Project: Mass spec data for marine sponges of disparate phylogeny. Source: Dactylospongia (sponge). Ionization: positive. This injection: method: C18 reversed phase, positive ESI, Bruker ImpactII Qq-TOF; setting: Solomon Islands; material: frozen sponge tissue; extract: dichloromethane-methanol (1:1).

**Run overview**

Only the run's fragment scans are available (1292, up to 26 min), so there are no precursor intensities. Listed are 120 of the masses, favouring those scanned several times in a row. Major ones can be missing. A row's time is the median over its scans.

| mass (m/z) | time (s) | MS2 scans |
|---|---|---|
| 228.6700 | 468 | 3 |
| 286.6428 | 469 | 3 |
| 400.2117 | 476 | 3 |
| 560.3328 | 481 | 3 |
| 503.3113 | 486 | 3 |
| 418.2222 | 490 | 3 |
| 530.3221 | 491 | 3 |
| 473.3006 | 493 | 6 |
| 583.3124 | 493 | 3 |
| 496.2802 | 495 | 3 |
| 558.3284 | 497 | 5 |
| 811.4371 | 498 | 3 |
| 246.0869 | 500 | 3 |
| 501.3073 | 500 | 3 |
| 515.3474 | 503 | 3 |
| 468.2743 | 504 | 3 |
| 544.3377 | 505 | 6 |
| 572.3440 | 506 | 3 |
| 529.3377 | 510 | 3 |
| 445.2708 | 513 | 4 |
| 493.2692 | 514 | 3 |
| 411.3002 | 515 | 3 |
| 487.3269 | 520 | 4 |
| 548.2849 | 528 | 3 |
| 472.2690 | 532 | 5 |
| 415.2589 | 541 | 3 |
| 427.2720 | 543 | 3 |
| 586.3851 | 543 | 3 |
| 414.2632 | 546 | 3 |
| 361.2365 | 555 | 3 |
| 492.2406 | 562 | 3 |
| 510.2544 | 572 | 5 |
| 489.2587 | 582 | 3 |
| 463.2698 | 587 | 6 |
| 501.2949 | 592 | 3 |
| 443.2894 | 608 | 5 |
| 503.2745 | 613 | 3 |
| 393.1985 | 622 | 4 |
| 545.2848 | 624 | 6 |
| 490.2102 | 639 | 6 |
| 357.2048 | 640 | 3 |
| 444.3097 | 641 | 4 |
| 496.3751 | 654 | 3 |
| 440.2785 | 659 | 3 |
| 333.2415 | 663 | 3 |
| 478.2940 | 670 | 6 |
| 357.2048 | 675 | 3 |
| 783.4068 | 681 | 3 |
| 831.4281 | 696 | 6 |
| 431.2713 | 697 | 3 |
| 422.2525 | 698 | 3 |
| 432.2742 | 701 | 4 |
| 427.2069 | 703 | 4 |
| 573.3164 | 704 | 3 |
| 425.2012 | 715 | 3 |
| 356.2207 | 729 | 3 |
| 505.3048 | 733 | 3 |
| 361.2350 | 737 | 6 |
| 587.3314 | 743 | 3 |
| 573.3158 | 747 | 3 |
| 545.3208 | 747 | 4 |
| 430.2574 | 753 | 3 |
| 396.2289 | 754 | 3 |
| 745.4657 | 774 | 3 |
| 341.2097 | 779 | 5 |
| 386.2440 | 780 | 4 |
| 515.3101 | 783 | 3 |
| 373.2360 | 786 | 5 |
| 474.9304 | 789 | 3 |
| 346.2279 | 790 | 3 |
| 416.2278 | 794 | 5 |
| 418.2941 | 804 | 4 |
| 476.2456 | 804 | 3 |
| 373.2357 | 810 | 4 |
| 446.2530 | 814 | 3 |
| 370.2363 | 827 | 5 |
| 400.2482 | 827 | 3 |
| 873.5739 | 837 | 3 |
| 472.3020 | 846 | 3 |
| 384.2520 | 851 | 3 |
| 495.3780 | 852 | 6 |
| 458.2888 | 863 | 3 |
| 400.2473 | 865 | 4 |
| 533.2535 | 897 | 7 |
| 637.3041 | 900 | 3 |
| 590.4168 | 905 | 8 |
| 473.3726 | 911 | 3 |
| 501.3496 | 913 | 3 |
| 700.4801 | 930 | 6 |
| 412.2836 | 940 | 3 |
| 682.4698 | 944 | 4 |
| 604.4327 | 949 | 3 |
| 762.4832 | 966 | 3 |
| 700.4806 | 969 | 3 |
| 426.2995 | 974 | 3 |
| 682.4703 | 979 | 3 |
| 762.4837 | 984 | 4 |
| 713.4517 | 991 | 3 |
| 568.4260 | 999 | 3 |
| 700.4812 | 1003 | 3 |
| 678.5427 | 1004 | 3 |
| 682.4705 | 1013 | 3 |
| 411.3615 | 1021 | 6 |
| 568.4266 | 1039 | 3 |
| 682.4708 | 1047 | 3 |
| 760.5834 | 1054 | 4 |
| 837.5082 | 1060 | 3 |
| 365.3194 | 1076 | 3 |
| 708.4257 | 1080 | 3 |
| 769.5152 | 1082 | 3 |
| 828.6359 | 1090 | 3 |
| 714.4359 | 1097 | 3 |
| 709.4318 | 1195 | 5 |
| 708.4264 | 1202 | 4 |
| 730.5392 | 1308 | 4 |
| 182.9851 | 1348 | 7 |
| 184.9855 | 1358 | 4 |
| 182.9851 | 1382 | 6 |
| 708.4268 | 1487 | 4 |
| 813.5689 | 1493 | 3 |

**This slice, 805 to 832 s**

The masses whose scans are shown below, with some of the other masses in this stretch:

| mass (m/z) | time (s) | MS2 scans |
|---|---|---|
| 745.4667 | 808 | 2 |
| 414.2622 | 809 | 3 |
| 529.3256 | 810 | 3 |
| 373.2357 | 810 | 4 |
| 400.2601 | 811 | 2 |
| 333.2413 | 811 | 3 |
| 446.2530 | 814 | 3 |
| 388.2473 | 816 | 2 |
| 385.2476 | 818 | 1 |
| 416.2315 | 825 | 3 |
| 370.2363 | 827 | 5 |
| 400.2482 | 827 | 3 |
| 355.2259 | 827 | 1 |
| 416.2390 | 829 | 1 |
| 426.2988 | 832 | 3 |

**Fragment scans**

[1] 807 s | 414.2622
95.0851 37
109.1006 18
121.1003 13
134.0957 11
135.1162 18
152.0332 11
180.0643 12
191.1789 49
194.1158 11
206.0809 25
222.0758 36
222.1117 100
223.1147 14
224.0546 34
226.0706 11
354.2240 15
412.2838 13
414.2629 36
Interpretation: Ion formula probably C25H36NO4+. Confidence 0.65.
Peak formulas, by exact mass: 414.2629 C25H36NO4+ precursor; 222.1117 C12H16NO3+ (C13H20O lost); 222.0758 C11H12NO4+ (C14H24 lost); 206.0809 C11H12NO3+; 194.1158 C11H16NO2+; 180.0643 C9H10NO3+; 152.0332 C7H6NO3+; 134.0957 C9H12N+; 109.1006 C8H13+; 95.0851 C7H11+

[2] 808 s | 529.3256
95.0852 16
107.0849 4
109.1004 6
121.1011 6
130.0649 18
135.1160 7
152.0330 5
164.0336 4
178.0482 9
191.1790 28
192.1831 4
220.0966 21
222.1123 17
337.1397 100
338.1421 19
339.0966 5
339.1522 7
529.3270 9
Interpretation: Small ions: 130.0649 C9H8N+, 95.0852 C7H11+. Candidate ion formulas, none certain: C30H45N2O6+ 0.27.

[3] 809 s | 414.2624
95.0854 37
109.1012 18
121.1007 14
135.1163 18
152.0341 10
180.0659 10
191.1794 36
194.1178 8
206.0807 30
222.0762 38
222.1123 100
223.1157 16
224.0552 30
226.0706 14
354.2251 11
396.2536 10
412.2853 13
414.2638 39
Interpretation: Ion formula probably C25H36NO4+. Confidence 0.65.
Peak formulas, by exact mass: 414.2638 C25H36NO4+ precursor; 396.2536 C25H34NO3+ (H2O lost); 222.1123 C12H16NO3+ (C13H20O lost); 222.0762 C11H12NO4+ (C14H24 lost); 206.0807 C11H12NO3+; 194.1178 C11H16NO2+; 180.0659 C9H10NO3+; 152.0341 C7H6NO3+; 109.1012 C8H13+; 95.0854 C7H11+

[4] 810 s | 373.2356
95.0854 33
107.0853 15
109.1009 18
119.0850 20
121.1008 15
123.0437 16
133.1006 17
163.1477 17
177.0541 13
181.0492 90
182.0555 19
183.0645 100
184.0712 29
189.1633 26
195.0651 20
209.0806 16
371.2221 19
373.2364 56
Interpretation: Ion C23H33O4+, likely [M+H]+ of C23H32O4; structure open. Confidence 0.99.
Peak formulas, by exact mass: 373.2364 C23H33O4+ precursor; 209.0806 C11H13O4+ (C12H20 lost); 195.0651 C10H11O4+ (C13H22 lost); 189.1633 C14H21+ (C9H12O4 lost); 183.0645 C9H11O4+ (C14H22 lost); 181.0492 C9H9O4+ (C14H24 lost); 177.0541 C10H9O3+ (C13H24O lost); 163.1477 C12H19+; 133.1006 C10H13+; 123.0437 C7H7O2+; 119.0850 C9H11+; 109.1009 C8H13+; 107.0853 C8H11+; 95.0854 C7H11+

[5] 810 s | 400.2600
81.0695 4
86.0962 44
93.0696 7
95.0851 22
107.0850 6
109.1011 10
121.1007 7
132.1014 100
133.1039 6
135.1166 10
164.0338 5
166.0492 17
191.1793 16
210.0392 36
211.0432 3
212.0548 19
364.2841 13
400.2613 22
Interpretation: Ion formula probably C26H35NNaO+. This ion alone may not settle the call. Some main peaks are unassigned, so the spectrum may be mixed.

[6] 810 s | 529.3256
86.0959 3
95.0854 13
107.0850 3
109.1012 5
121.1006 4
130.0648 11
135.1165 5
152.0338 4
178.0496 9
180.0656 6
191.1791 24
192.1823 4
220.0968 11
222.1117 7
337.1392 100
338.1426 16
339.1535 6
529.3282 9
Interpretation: Small ions: 130.0648 C9H8N+, 95.0854 C7H11+.

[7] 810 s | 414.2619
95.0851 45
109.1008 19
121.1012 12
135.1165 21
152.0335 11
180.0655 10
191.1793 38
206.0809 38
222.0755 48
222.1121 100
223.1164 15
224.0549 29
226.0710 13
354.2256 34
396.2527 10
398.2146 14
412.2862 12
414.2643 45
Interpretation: Ion formula probably C25H36NO4+. Confidence 0.65.
Peak formulas, by exact mass: 414.2643 C25H36NO4+ precursor; 396.2527 C25H34NO3+ (H2O lost); 222.1121 C12H16NO3+ (C13H20O lost); 222.0755 C11H12NO4+ (C14H24 lost); 206.0809 C11H12NO3+; 180.0655 C9H10NO3+; 152.0335 C7H6NO3+; 109.1008 C8H13+; 95.0851 C7H11+

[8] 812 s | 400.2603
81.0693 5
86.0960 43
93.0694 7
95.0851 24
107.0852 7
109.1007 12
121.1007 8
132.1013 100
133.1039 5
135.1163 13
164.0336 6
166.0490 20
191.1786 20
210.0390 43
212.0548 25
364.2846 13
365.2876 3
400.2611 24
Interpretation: Ion formula probably C26H35NNaO+. This ion alone may not settle the call. Some main peaks are unassigned, so the spectrum may be mixed.

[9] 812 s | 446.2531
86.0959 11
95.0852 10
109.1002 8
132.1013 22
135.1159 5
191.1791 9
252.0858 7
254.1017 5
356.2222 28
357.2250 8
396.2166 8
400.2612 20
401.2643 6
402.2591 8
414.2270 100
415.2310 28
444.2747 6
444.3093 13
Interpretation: Tentatively C=C1CCCC2C1(C)CCC(C)C2(C)Cc1cc(C(=O)OC)c(O)c(NC(=O)CO)c1O or a related isomer (C25H35NO6, [M+H]+). Confidence 0.50.
Possible structures for C25H35NO6 [M+H]+ (probability): 0.24 C=C1CCCC2C1(C)CCC(C)C2(C)Cc1cc(C(=O)OC)c(O)c(NC(=O)CO)c1O; 0.03 C=C1C(C)CCCC1(C)CCC(C)=CCC1=C(O)C(NC(C(=O)O)C(C)O)=CC(=O)C1=O; 0.73 other
Peak formulas, by exact mass: 414.2270 C24H32NO5+ (CH4O lost); 396.2166 C24H30NO4+; 356.2222 C22H30NO3+ (C3H6O3 lost); 254.1017 C12H16NO5+ (C13H20O lost); 252.0858 C12H14NO5+ (C13H22O lost); 132.1013 C6H14NO2+; 109.1002 C8H13+; 95.0852 C7H11+; 86.0959 C5H12N+

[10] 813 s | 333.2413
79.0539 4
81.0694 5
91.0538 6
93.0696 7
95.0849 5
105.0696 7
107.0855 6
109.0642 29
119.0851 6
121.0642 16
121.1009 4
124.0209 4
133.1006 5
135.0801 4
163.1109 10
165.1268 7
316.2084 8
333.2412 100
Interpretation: Ion C21H33O3+, likely [M+H]+ of C21H32O3; structure open. Confidence 0.71.
Peak formulas, by exact mass: 333.2412 C21H33O3+ precursor; 165.1268 C11H17O+ (C10H16O2 lost); 163.1109 C11H15O+ (C10H18O2 lost); 135.0801 C9H11O+ (C12H22O2 lost); 133.1006 C10H13+; 121.0642 C8H9O+; 119.0851 C9H11+; 109.0642 C7H9O+; 107.0855 C8H11+; 105.0696 C8H9+; 95.0849 C7H11+; 93.0696 C7H9+; 91.0538 C7H7+; 81.0694 C6H9+; 79.0539 C6H7+

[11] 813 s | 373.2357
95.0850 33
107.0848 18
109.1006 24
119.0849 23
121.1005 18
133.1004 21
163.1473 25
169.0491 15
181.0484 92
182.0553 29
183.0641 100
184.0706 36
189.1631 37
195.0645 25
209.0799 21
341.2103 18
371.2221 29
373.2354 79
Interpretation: Precursor loses CH4O to 341.2103. Candidate ion formulas, none certain: C23H33O4+ 0.71. Assuming C23H33O4+: assigned product ions: 341.2103 C22H29O3+, 209.0799 C11H13O4+, 195.0645 C10H11O4+, 189.1631 C14H21+, 183.0641 C9H11O4+, 181.0484 C9H9O4+, 169.0491 C8H9O4+, 163.1473 C12H19+, 133.1004 C10H13+, 119.0849 C9H11+, 109.1006 C8H13+, 107.0848 C8H11+, 95.0850 C7H11+. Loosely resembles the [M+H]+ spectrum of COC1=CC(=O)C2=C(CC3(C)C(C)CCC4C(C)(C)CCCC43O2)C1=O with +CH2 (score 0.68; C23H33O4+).

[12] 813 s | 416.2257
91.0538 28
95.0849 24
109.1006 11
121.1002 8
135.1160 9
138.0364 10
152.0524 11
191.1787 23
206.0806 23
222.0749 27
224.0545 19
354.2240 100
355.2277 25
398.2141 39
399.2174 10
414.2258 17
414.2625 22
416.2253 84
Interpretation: Ion C24H34NO3S+, likely [M+H]+ of C24H33NO3S; structure open. This scan alone may not settle the call. Confidence 0.88.
Peak formulas, by exact mass: 416.2253 C24H34NO3S+ precursor; 398.2141 C24H32NO2S+ (H2O lost); 354.2240 C23H32NS+ (CH2O3 lost); 206.0806 C11H12NO3+; 152.0524 C8H10NS+; 138.0364 C7H8NS+; 109.1006 C8H13+; 95.0849 C7H11+; 91.0538 C7H7+

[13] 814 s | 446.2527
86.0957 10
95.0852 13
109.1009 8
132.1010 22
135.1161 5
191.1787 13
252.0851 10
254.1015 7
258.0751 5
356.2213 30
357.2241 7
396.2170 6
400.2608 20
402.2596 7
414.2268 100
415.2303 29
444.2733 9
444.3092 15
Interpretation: Tentatively C=C1CCCC2C1(C)CCC(C)C2(C)Cc1cc(C(=O)OC)c(O)c(NC(=O)CO)c1O or a related isomer (C25H35NO6, [M+H]+). Confidence 0.50.
Possible structures for C25H35NO6 [M+H]+ (probability): 0.24 C=C1CCCC2C1(C)CCC(C)C2(C)Cc1cc(C(=O)OC)c(O)c(NC(=O)CO)c1O; 0.03 C=C1C(C)CCCC1(C)CCC(C)=CCC1=C(O)C(NC(C(=O)O)C(C)O)=CC(=O)C1=O; 0.73 other
Peak formulas, by exact mass: 414.2268 C24H32NO5+ (CH4O lost); 396.2170 C24H30NO4+; 356.2213 C22H30NO3+ (C3H6O3 lost); 258.0751 C14H12NO4+ (C11H24O2 lost); 254.1015 C12H16NO5+ (C13H20O lost); 252.0851 C12H14NO5+ (C13H22O lost); 132.1010 C6H14NO2+; 109.1009 C8H13+; 95.0852 C7H11+; 86.0957 C5H12N+

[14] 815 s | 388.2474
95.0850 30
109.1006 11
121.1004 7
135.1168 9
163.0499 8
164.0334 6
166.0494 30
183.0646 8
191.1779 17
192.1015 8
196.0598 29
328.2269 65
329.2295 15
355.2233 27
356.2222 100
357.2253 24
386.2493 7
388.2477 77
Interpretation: Ion C23H34NO4+, likely [M+H]+ of C23H33NO4; structure open. Confidence 0.82.
Peak formulas, by exact mass: 388.2477 C23H34NO4+ precursor; 356.2222 C22H30NO3+ (CH4O lost); 328.2269 C21H30NO2+ (C2H4O2 lost); 196.0598 C9H10NO4+ (C14H24 lost); 192.1015 C11H14NO2+ (C12H20O2 lost); 183.0646 C9H11O4+; 166.0494 C8H8NO3+; 164.0334 C8H6NO3+; 109.1006 C8H13+; 95.0850 C7H11+

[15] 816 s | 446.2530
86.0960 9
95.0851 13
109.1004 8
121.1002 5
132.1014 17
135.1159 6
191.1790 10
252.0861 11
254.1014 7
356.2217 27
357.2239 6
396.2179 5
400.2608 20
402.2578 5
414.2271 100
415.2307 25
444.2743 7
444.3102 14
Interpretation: Tentatively C=C1CCCC2C1(C)CCC(C)C2(C)Cc1cc(C(=O)OC)c(O)c(NC(=O)CO)c1O or a related isomer (C25H35NO6, [M+H]+). Confidence 0.50.
Possible structures for C25H35NO6 [M+H]+ (probability): 0.24 C=C1CCCC2C1(C)CCC(C)C2(C)Cc1cc(C(=O)OC)c(O)c(NC(=O)CO)c1O; 0.03 C=C1C(C)CCCC1(C)CCC(C)=CCC1=C(O)C(NC(C(=O)O)C(C)O)=CC(=O)C1=O; 0.73 other
Peak formulas, by exact mass: 414.2271 C24H32NO5+ (CH4O lost); 396.2179 C24H30NO4+; 356.2217 C22H30NO3+ (C3H6O3 lost); 254.1014 C12H16NO5+ (C13H20O lost); 252.0861 C12H14NO5+ (C13H22O lost); 132.1014 C6H14NO2+; 109.1004 C8H13+; 95.0851 C7H11+; 86.0960 C5H12N+

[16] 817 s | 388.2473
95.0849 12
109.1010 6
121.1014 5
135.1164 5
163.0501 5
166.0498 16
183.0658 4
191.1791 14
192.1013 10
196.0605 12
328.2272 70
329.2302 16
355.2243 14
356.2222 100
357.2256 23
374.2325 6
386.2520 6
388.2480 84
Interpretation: Ion C23H34NO4+, likely [M+H]+ of C23H33NO4; structure open. Confidence 0.82.
Peak formulas, by exact mass: 388.2480 C23H34NO4+ precursor; 374.2325 C22H32NO4+ (CH2 lost); 356.2222 C22H30NO3+ (CH4O lost); 328.2272 C21H30NO2+ (C2H4O2 lost); 196.0605 C9H10NO4+ (C14H24 lost); 192.1013 C11H14NO2+ (C12H20O2 lost); 166.0498 C8H8NO3+; 109.1010 C8H13+; 95.0849 C7H11+

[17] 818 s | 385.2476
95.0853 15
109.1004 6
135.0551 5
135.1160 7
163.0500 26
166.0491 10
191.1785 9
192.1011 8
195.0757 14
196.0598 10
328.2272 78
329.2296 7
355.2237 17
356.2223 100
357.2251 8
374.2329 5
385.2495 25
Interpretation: Candidate ion formulas, none certain: C23H33N2O3+ 0.70. Top candidate: [M+H]+ of C23H32N2O3. Assuming C23H33N2O3+: assigned product ions: 356.2223 C22H30NO3+, 328.2272 C21H30NO2+, 195.0757 C9H11N2O3+, 192.1011 C11H14NO2+, 166.0491 C8H8NO3+, 163.0500 C8H7N2O2+, 135.0551 C7H7N2O+, 109.1004 C8H13+, 95.0853 C7H11+.

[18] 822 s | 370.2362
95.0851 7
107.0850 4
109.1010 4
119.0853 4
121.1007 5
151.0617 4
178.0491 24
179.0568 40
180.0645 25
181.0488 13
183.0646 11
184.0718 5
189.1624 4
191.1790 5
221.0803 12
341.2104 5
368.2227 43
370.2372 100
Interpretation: Ion C23H32NO3+, likely [M+H]+ of C23H31NO3; structure open. Confidence 0.89.
Peak formulas, by exact mass: 370.2372 C23H32NO3+ precursor; 341.2104 C22H29O3+ (CH3N lost); 189.1624 C14H21+ (C9H11NO3 lost); 180.0645 C9H10NO3+ (C14H22 lost); 178.0491 C9H8NO3+ (C14H24 lost); 119.0853 C9H11+; 109.1010 C8H13+; 107.0850 C8H11+; 95.0851 C7H11+

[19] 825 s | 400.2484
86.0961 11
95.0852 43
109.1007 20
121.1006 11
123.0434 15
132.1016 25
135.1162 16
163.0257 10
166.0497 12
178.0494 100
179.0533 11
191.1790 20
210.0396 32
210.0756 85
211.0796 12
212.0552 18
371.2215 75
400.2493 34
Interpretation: Small ions: 109.1007 C8H13+, 95.0852 C7H11+, 86.0961 C5H12N+. Candidate ion formulas, none certain: C17H39NO7P+ 0.10.

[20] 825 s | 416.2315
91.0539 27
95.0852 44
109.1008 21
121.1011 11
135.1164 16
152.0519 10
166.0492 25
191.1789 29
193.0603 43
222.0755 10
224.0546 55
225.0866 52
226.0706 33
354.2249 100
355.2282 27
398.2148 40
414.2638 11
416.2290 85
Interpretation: Small ions: 109.1008 C8H13+, 95.0852 C7H11+, 91.0539 C7H7+.

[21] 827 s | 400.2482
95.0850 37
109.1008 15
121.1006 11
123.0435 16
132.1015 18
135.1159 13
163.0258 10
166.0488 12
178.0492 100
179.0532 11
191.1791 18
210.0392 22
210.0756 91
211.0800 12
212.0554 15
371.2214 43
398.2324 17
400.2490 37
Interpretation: Small ions: 109.1008 C8H13+, 95.0850 C7H11+.

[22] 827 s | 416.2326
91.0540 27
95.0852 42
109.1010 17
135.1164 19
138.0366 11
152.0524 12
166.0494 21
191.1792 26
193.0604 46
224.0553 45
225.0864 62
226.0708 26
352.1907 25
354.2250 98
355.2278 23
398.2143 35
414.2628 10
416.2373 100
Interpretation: Small ions: 109.1010 C8H13+, 95.0852 C7H11+, 91.0540 C7H7+.

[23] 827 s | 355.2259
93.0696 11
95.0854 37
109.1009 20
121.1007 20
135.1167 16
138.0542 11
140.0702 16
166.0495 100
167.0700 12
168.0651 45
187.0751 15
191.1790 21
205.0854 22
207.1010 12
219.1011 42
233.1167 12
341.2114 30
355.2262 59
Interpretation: Small ions: 109.1009 C8H13+, 95.0854 C7H11+, 93.0696 C7H9+.

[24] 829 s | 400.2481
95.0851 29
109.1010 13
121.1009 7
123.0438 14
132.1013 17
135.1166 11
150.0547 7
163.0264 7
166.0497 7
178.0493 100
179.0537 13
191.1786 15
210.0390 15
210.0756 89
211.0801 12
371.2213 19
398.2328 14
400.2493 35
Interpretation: Ion formula probably C24H34NO4+. This ion alone may not settle the call. Confidence 0.56.
Peak formulas, by exact mass: 400.2493 C24H34NO4+ precursor; 371.2213 C23H31O4+ (CH3N lost); 210.0756 C10H12NO4+ (C14H22 lost); 178.0493 C9H8NO3+; 166.0497 C8H8NO3+; 150.0547 C8H8NO2+; 132.1013 C6H14NO2+; 123.0438 C7H7O2+; 109.1010 C8H13+; 95.0851 C7H11+

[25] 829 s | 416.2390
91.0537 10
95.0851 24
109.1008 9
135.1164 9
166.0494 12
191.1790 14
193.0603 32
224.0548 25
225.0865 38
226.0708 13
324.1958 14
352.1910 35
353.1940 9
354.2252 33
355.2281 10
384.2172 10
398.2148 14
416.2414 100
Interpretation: Small ions: 109.1008 C8H13+, 95.0851 C7H11+.

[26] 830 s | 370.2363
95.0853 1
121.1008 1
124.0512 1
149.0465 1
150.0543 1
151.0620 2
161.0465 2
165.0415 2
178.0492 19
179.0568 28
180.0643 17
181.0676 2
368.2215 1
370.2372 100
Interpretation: Ion C23H32NO3+, likely [M+H]+ of C23H31NO3; structure open. Confidence 0.98. Class: Benzoxazoles.
Peak formulas, by exact mass: 370.2372 C23H32NO3+ precursor; 180.0643 C9H10NO3+ (C14H22 lost); 178.0492 C9H8NO3+ (C14H24 lost); 150.0543 C8H8NO2+

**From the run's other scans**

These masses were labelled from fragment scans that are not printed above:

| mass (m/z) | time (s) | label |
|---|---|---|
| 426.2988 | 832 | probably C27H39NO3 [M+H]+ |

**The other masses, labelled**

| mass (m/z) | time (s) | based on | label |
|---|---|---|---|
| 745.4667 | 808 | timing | probably [2M+H]+ of the molecule that gives 373.2357 (C23H32O4) |
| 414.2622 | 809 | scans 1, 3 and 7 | tentatively C25H36NO4+ |
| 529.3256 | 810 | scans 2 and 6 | unknown |
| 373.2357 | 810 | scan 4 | probably C23H32O4 [M+H]+ |
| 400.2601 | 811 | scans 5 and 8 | tentatively C26H35NNaO+ (the spectrum may be mixed) |
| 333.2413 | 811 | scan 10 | probably C21H32O3 [M+H]+ |
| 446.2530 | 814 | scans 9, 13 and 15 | tentatively C=C1CCCC2C1(C)CCC(C)C2(C)Cc1cc(C(=O)OC)c(O)c(NC(=O)CO)c1O or an isomer, C25H35NO6 [M+H]+ |
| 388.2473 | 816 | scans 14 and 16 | probably C23H33NO4 [M+H]+ |
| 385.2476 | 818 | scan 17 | unknown |
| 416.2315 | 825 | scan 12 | probably C24H33NO3S [M+H]+ |
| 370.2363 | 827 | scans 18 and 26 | probably C23H31NO3 [M+H]+ |
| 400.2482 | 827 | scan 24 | tentatively C24H34NO4+ |
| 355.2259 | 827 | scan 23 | unknown |
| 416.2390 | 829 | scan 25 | unknown |

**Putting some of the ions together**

- At 810 s, 2 masses probably come from one molecule, C23H32O4: 373.2357 [M+H]+ and 745.4667 [2M+H]+.